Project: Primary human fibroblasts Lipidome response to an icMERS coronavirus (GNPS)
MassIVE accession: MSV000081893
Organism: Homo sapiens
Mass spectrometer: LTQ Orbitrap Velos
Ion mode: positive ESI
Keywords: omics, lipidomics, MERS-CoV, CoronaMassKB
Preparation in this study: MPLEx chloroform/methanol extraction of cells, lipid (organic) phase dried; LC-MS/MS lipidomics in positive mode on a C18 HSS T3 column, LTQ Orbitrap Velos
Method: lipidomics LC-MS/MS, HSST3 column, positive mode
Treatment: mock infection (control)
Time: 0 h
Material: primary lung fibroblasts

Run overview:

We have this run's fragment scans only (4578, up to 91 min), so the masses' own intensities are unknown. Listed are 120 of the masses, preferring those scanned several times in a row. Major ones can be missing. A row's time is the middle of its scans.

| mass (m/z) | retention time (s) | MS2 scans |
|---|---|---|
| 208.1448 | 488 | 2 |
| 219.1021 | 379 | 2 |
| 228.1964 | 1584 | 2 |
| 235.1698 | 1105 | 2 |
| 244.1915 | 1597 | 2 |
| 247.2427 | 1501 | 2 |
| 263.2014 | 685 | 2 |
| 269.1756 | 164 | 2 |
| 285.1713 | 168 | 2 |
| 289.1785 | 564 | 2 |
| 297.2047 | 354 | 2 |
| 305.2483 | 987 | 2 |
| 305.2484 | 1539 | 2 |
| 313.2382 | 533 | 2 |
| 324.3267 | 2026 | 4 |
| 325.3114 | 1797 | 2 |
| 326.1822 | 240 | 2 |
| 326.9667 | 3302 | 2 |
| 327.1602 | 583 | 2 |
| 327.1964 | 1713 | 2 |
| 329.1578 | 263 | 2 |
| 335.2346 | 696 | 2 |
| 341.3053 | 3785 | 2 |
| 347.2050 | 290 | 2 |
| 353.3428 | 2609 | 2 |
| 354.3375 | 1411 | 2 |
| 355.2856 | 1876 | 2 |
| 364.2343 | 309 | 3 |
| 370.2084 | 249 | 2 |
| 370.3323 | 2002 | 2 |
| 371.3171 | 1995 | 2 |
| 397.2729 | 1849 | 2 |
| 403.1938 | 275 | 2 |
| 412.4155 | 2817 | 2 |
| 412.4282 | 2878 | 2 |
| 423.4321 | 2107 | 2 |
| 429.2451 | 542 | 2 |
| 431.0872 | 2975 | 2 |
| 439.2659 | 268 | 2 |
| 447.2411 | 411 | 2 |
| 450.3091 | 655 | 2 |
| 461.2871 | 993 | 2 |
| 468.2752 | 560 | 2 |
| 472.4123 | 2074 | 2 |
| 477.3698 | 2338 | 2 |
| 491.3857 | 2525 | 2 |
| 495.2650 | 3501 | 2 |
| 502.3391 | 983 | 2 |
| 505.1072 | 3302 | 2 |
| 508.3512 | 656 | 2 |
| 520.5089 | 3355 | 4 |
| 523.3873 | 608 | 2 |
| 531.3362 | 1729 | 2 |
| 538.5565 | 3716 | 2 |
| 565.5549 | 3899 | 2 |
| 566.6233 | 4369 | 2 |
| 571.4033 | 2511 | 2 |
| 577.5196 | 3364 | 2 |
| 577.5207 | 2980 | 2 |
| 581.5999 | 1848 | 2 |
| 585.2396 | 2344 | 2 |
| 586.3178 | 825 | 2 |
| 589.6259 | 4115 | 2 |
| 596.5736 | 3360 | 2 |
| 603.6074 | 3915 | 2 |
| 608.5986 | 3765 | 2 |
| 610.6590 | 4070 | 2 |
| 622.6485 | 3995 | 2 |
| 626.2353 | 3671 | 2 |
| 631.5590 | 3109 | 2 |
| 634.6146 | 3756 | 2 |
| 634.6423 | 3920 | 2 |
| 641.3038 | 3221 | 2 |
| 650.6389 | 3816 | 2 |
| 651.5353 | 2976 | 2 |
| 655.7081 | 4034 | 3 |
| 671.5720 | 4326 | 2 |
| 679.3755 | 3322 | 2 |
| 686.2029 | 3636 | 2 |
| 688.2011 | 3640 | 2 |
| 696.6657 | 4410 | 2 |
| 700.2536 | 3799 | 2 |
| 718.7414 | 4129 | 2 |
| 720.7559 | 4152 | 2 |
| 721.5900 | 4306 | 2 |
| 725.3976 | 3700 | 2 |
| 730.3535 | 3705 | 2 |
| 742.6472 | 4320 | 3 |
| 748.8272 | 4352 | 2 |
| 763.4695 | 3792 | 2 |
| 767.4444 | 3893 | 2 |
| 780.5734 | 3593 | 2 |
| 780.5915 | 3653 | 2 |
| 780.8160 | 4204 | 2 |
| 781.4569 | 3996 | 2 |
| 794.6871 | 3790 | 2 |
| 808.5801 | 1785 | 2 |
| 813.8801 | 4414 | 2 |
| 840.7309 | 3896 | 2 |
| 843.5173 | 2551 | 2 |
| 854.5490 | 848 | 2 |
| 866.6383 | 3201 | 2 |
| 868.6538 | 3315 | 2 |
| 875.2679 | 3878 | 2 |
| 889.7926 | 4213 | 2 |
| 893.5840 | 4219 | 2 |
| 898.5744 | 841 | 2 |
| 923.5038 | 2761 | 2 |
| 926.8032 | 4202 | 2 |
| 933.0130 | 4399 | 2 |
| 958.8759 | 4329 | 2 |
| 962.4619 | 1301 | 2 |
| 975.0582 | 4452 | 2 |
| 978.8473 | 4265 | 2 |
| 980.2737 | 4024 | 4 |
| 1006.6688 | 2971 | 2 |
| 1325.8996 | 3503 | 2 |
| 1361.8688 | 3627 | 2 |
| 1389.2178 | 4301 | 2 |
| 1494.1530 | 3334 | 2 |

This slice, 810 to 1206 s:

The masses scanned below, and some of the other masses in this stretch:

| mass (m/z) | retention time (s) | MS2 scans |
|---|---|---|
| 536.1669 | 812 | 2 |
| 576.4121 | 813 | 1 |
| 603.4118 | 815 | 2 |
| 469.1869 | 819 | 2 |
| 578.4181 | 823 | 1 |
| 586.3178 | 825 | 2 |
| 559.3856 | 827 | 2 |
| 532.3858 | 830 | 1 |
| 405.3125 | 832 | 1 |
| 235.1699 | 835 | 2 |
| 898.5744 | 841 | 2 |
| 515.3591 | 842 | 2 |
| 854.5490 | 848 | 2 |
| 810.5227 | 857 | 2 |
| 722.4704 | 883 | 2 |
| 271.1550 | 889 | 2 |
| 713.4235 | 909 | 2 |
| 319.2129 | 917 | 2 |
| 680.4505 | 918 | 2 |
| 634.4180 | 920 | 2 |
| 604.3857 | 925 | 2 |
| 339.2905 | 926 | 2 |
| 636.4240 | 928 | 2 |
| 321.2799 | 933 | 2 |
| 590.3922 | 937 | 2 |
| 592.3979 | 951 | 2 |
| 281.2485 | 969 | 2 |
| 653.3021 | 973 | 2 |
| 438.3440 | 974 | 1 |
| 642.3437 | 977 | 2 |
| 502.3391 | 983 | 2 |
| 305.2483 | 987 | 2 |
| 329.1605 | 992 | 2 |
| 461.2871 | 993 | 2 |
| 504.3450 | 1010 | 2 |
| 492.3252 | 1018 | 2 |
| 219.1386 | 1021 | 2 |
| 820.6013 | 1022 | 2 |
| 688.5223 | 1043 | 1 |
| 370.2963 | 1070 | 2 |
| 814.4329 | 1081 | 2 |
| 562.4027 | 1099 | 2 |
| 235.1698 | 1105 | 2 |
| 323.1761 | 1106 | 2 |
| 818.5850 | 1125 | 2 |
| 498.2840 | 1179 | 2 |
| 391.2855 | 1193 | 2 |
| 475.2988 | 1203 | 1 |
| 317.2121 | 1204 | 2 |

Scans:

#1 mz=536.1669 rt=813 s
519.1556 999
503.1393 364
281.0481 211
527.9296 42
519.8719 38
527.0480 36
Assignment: Likely siloxane background ion. A better scan would help confirm this. (p = 0.93)

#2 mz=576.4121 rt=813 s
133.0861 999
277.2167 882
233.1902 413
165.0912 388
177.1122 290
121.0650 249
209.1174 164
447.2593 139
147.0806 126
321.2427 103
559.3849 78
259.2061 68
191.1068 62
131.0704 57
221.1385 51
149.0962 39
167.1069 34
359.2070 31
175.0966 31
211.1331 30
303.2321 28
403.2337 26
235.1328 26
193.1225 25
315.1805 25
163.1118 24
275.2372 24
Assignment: Tentatively Anapoe-X-114, CC(C)(C)CC(C)(C)c1ccc(OCCOCCOCCOCCOCCOCCOCCOCCO)cc1 or a related isomer (C30H54O9, [M+NH4]+). (p = 0.52). Likely class: Benzene and substituted derivatives.
Chance of each structure for C30H54O9 [M+NH4]+:
Anapoe-X-114, CC(C)(C)CC(C)(C)c1ccc(OCCOCCOCCOCCOCCOCCOCCOCCO)cc1: 0.36
other: 0.64
Assigned peaks:
121.0650 C8H9O+
131.0704 C6H11O3+
133.0861 C6H13O3+
147.0806 C10H11O+
165.0912 C10H13O2+
177.1122 C8H17O4+
191.1068 C12H15O2+
209.1174 C12H17O3+
221.1385 C10H21O5+
233.1902 C16H25O+
259.2061 C18H27O+
277.2167 C18H29O2+
447.2593 C22H39O9+
559.3849 C30H55O9+ (NH3 lost)

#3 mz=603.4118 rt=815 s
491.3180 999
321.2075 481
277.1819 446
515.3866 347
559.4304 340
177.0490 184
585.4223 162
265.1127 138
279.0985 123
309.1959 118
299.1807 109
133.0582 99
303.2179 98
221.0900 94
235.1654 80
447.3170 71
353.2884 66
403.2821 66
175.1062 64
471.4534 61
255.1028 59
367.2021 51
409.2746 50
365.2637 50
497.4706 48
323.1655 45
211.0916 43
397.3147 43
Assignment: Best ion formula, uncertain: C32H59O10+. A better scan would help confirm this.

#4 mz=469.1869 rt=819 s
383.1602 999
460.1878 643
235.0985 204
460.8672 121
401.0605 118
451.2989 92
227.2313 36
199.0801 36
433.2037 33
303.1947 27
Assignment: Best ion formula, uncertain: C26H29O8+. A better scan would help confirm this. Much of the strong signal is not assigned to this ion.

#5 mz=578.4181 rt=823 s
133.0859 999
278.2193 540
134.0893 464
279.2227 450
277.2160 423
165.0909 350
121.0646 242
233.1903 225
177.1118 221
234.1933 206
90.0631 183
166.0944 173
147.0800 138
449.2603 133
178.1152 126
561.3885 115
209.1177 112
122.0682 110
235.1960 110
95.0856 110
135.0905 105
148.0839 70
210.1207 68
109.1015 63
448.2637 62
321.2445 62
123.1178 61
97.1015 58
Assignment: Losses from the precursor: NH3 to 561.3885. Fragments with one fitting formula: 123.1178 C9H15+, 109.1015 C8H13+, 97.1015 C7H13+, 95.0856 C7H11+.

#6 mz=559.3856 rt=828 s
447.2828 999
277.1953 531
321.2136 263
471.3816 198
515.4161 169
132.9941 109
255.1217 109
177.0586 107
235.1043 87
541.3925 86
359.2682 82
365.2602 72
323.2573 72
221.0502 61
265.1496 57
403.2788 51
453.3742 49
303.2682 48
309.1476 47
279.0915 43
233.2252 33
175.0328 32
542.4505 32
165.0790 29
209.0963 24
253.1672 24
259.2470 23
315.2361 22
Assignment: Composition C30H55O9+; not identified further. A better scan would help confirm this. Much of the strong signal is not assigned to this ion.

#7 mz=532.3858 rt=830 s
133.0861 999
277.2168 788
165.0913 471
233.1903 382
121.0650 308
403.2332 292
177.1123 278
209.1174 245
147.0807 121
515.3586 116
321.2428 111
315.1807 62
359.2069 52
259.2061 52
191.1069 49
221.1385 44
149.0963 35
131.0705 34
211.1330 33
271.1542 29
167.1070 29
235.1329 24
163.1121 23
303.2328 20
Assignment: Tentatively CC(C)(C)CC(C)(C)c1ccc(OCCOCCOCCOCCOCCOCCOCCO)cc1 or a related isomer (C28H50O8, [M+NH4]+). (p = 0.52). Likely class: Benzene and substituted derivatives.
Chance of each structure for C28H50O8 [M+NH4]+:
CC(C)(C)CC(C)(C)c1ccc(OCCOCCOCCOCCOCCOCCOCCO)cc1: 0.43
other: 0.57
Assigned peaks:
121.0650 C8H9O+
147.0807 C10H11O+
165.0913 C10H13O2+
191.1069 C12H15O2+
209.1174 C12H17O3+
233.1903 C16H25O+
259.2061 C18H27O+
277.2168 C18H29O2+
315.1807 C16H27O6+
359.2069 C18H31O7+
403.2332 C20H35O8+
515.3586 C28H51O8+ (NH3 lost)

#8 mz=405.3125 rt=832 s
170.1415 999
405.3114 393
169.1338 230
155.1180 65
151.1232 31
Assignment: Ranked ion formulas (unconfirmed): C24H41N2O3+ 0.72. Top candidate: [M+H]+ of C24H40N2O3. Assuming C24H41N2O3+: fragment formulas: 169.1338 C9H17N2O+, 155.1180 C8H15N2O+.

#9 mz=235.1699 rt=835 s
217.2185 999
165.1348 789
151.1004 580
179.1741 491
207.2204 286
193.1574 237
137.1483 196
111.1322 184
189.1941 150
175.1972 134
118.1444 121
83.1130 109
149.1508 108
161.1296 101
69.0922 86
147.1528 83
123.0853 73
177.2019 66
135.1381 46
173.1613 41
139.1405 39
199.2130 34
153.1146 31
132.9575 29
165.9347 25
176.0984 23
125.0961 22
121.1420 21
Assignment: Composition C15H23O2+; not identified further. A better scan would help confirm this. Much of the strong signal is not assigned to this ion.

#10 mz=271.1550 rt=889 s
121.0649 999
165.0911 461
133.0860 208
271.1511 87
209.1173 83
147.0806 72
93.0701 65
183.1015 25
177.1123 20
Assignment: Ion C14H23O5+, likely [M+H]+ of C14H22O5; structure open. (p = 0.99). Likely class: Phenol ethers.
Chance of each structure for C14H22O5 [M+H]+:
2-[2-[2-(2-phenoxyethoxy)ethoxy]ethoxy]ethanol, OCCOCCOCCOCCOc1ccccc1: 0.51
other: 0.49
Assigned peaks:
93.0701 C7H9+
121.0649 C8H9O+
133.0860 C6H13O3+
147.0806 C10H11O+
165.0911 C10H13O2+
209.1173 C12H17O3+ (C2H6O2 lost)
271.1511 C14H23O5+ precursor

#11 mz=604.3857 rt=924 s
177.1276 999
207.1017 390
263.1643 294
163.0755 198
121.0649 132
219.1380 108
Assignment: [M+NH4]+ of C34H50O8: Cc1cc(CCC(=O)OCCOCCOCCOC(=O)CCc2cc(C)c(O)c(C(C)(C)C)c2)cc(C(C)(C)C)c1O, or an isomer much like it. (p = 0.92). Likely class: Benzene and substituted derivatives.
Chance of each structure for C34H50O8 [M+NH4]+:
Cc1cc(CCC(=O)OCCOCCOCCOC(=O)CCc2cc(C)c(O)c(C(C)(C)C)c2)cc(C(C)(C)C)c1O: 0.47
other: 0.53
Assigned peaks:
121.0649 C8H9O+
163.0755 C10H11O2+
177.1276 C12H17O+
207.1017 C12H15O3+
219.1380 C14H19O2+
263.1643 C16H23O3+

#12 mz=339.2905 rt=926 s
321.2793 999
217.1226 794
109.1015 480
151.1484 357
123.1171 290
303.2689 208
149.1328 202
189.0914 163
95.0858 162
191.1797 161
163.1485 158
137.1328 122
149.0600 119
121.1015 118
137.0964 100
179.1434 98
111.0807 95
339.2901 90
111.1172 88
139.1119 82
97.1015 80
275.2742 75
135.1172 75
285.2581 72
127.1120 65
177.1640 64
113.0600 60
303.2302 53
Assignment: Composition C21H39O3+; not identified further. (p = 0.99).
Assigned peaks:
95.0858 C7H11+
97.1015 C7H13+
109.1015 C8H13+
111.0807 C7H11O+
111.1172 C8H15+
113.0600 C6H9O2+
121.1015 C9H13+
123.1171 C9H15+
127.1120 C8H15O+
135.1172 C10H15+
137.0964 C9H13O+
137.1328 C10H17+
139.1119 C9H15O+
149.1328 C11H17+
151.1484 C11H19+
163.1485 C12H19+
177.1640 C13H21+
179.1434 C12H19O+
191.1797 C14H23+
275.2742 C20H35+ (CH2O2 + H2O lost)
285.2581 C21H33+ (3 H2O lost)
303.2689 C21H35O+ (2 H2O lost)
321.2793 C21H37O2+ (H2O lost)
339.2901 C21H39O3+ precursor

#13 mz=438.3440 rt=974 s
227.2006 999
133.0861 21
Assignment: [M+NH4]+ of C22H44O7; probably CCCCCCCCCCCC(=O)OCCOCCOCCOCCOCCO or a near isomer. (p = 0.79). Likely class: Fatty Acyls.
Assigned peaks:
227.2006 C14H27O2+

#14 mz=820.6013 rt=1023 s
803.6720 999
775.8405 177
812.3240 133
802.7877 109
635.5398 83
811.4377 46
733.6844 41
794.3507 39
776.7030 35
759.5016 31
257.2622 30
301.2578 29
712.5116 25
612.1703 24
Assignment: Composition C40H86NO15+; not identified further. A better scan would help confirm this. Much of the strong signal is not assigned to this ion.

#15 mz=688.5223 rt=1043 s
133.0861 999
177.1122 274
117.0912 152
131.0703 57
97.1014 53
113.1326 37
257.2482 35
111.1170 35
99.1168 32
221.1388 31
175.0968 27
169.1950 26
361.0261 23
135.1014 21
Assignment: Ion C34H74NO12+, likely [M+NH4]+ of C34H70O12; structure open. (p = 0.99). Likely class: Organooxygen compounds.
Chance of each structure for C34H70O12 [M+NH4]+:
CCCCCCCCCCCCOCCOCCOCCOCCOCCOCCOCCOCCOCCOCCOCCO: 0.51
other: 0.49
Assigned peaks:
97.1014 C7H13+
117.0912 C6H13O2+
131.0703 C6H11O3+
133.0861 C6H13O3+
177.1122 C8H17O4+

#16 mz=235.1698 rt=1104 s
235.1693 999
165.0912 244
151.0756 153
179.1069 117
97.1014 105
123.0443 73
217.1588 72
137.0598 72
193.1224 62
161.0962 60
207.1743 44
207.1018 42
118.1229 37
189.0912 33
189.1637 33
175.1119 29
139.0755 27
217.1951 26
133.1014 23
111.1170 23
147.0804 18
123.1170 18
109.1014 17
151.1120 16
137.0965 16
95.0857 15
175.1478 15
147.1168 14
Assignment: Composition C15H23O2+; not identified further. (p = 1.00).
Assigned peaks:
95.0857 C7H11+
97.1014 C7H13+
109.1014 C8H13+
111.1170 C8H15+
123.0443 C7H7O2+
123.1170 C9H15+
133.1014 C10H13+
137.0598 C8H9O2+ (C7H14 lost)
137.0965 C9H13O+ (C6H10O lost)
139.0755 C8H11O2+ (C7H12 lost)
147.0804 C10H11O+ (C5H12O lost)
147.1168 C11H15+ (C4H8O2 lost)
151.0756 C9H11O2+ (C6H12 lost)
151.1120 C10H15O+ (C5H8O lost)
161.0962 C11H13O+ (C4H10O lost)
165.0912 C10H13O2+ (C5H10 lost)
175.1119 C12H15O+ (C3H8O lost)
175.1478 C13H19+ (C2H4O2 lost)
179.1069 C11H15O2+ (C4H8 lost)
189.1637 C14H21+ (CH2O2 lost)
193.1224 C12H17O2+ (C3H6 lost)
207.1743 C14H23O+ (CO lost)
217.1588 C15H21O+ (H2O lost)
235.1693 C15H23O2+ precursor

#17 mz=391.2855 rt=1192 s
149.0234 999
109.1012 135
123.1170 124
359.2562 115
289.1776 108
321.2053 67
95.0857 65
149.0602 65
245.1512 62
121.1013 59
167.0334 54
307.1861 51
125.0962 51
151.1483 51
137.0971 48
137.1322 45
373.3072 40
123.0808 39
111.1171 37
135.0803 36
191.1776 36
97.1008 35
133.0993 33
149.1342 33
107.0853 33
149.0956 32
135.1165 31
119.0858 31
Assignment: Ion C24H39O4+, likely [M+H]+ of C24H38O4; structure open. (p = 0.94).
Assigned peaks:
95.0857 C7H11+
109.1012 C8H13+
121.1013 C9H13+
123.1170 C9H15+
125.0962 C8H13O+
137.0971 C9H13O+
137.1322 C10H17+
149.0234 C8H5O3+
149.0602 C9H9O2+
151.1483 C11H19+
167.0334 C8H7O4+
321.2053 C19H29O4+ (C5H10 lost)
359.2562 C23H35O3+ (CH4O lost)

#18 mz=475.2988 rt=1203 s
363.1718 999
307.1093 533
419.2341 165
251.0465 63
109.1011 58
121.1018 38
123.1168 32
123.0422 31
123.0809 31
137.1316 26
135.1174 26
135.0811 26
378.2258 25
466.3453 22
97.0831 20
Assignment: Ion C28H44O4P+, likely [M+H]+ of C28H43O4P; structure open. (p = 0.97). Likely class: Organic phosphoric acids and derivatives.
Chance of each structure for C28H43O4P [M+H]+:
bis(2,4-ditert-butylphenyl) hydrogen phosphate, CC(C)(C)c1ccc(OP(=O)(O)Oc2ccc(C(C)(C)C)cc2C(C)(C)C)c(C(C)(C)C)c1: 0.55
other: 0.45
Assigned peaks:
109.1011 C8H13+
251.0465 C12H12O4P+
307.1093 C16H20O4P+
363.1718 C20H28O4P+
419.2341 C24H36O4P+ (C4H8 lost)

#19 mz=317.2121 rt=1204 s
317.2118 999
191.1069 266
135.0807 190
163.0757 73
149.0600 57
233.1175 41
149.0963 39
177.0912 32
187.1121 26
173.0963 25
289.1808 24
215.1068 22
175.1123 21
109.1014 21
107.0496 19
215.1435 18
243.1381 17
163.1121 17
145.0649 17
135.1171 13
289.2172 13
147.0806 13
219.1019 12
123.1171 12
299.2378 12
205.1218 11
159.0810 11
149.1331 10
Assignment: Composition C20H29O3+; not identified further. (p = 0.99).
Assigned peaks:
107.0496 C7H7O+
109.1014 C8H13+
123.1171 C9H15+
135.0807 C9H11O+
135.1171 C10H15+
145.0649 C10H9O+
147.0806 C10H11O+
149.0600 C9H9O2+
149.0963 C10H13O+
159.0810 C11H11O+
163.0757 C10H11O2+
163.1121 C11H15O+
173.0963 C12H13O+
175.1123 C12H15O+
177.0912 C11H13O2+
187.1121 C13H15O+
191.1069 C12H15O2+
205.1218 C13H17O2+
215.1068 C14H15O2+
215.1435 C15H19O+
219.1019 C13H15O3+ (C7H14 lost)
233.1175 C14H17O3+ (C6H12 lost)
243.1381 C16H19O2+ (C4H10O lost)
289.1808 C18H25O3+ (C2H4 lost)
289.2172 C19H29O2+ (CO lost)
317.2118 C20H29O3+ precursor

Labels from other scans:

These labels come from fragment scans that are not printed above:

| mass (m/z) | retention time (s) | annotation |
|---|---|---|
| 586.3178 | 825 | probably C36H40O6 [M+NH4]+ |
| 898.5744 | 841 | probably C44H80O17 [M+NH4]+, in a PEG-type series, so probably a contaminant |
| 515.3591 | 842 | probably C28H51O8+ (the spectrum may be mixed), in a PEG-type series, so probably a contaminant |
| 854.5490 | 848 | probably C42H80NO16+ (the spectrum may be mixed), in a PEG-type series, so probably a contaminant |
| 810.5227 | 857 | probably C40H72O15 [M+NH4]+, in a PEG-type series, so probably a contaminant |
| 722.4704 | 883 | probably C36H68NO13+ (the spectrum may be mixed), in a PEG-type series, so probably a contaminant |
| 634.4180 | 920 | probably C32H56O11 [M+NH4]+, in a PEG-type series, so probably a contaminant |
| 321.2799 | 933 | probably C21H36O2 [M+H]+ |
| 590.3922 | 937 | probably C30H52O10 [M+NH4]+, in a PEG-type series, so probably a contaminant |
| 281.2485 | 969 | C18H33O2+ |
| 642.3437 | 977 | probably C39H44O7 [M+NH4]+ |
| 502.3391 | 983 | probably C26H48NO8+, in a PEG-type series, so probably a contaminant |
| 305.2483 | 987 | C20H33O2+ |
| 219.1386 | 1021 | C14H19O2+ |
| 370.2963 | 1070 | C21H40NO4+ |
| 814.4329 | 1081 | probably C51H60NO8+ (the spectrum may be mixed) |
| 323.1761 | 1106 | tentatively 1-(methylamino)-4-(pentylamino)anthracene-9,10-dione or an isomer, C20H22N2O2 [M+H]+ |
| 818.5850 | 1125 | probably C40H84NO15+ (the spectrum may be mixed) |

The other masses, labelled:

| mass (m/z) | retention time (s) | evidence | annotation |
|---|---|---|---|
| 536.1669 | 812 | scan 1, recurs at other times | probably a siloxane background ion (perhaps background, or a peak's tail) |
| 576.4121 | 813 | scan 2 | tentatively Anapoe-X-114 or an isomer, C30H54O9 [M+NH4]+, usually a lab contaminant |
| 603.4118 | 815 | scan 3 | tentatively C32H59O10+, in a PEG-type series, so probably a contaminant |
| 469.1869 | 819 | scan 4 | tentatively C26H29O8+ (the spectrum may be mixed) |
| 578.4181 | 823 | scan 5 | unknown |
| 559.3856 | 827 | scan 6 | probably C30H55O9+ (the spectrum may be mixed), in a PEG-type series, so probably a contaminant |
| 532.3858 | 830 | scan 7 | tentatively CC(C)(C)CC(C)(C)c1ccc(OCCOCCOCCOCCOCCOCCOCCO)cc1 or an isomer, C28H50O8 [M+NH4]+, usually a lab contaminant |
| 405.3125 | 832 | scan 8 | unknown |
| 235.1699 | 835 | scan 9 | probably C15H23O2+ (the spectrum may be mixed) |
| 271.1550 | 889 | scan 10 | probably C14H22O5 [M+H]+ |
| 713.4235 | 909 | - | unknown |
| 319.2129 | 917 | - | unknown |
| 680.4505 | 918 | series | likely a PEG-type polymer or detergent, in a series 44.026 Da apart in neutral mass |
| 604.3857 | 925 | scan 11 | Cc1cc(CCC(=O)OCCOCCOCCOC(=O)CCc2cc(C)c(O)c(C(C)(C)C)c2)cc(C(C)(C)C)c1O or an isomer, C34H50O8 [M+NH4]+, usually a lab contaminant |
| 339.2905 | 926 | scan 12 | C21H39O3+ |
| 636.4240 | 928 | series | likely a PEG-type polymer or detergent, in a series 44.026 Da apart in neutral mass |
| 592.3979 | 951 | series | likely a PEG-type polymer or detergent, in a series 44.026 Da apart in neutral mass |
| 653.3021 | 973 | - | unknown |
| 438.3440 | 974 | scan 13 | likely CCCCCCCCCCCC(=O)OCCOCCOCCOCCOCCO or an isomer, C22H44O7 [M+NH4]+, usually a lab contaminant |
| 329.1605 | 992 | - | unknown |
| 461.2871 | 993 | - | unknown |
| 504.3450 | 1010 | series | likely a PEG-type polymer or detergent, in a series 44.026 Da apart in neutral mass |
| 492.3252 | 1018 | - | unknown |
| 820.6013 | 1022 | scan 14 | probably C40H86NO15+ (the spectrum may be mixed) |
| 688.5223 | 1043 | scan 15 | probably C34H70O12 [M+NH4]+ |
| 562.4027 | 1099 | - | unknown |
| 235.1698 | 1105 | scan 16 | C15H23O2+ |
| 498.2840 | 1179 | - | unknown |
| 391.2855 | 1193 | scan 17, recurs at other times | probably C24H38O4 [M+H]+ (perhaps background, or a peak's tail) |
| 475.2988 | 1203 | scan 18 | probably C28H43O4P [M+H]+ |
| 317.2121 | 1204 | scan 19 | C20H29O3+ |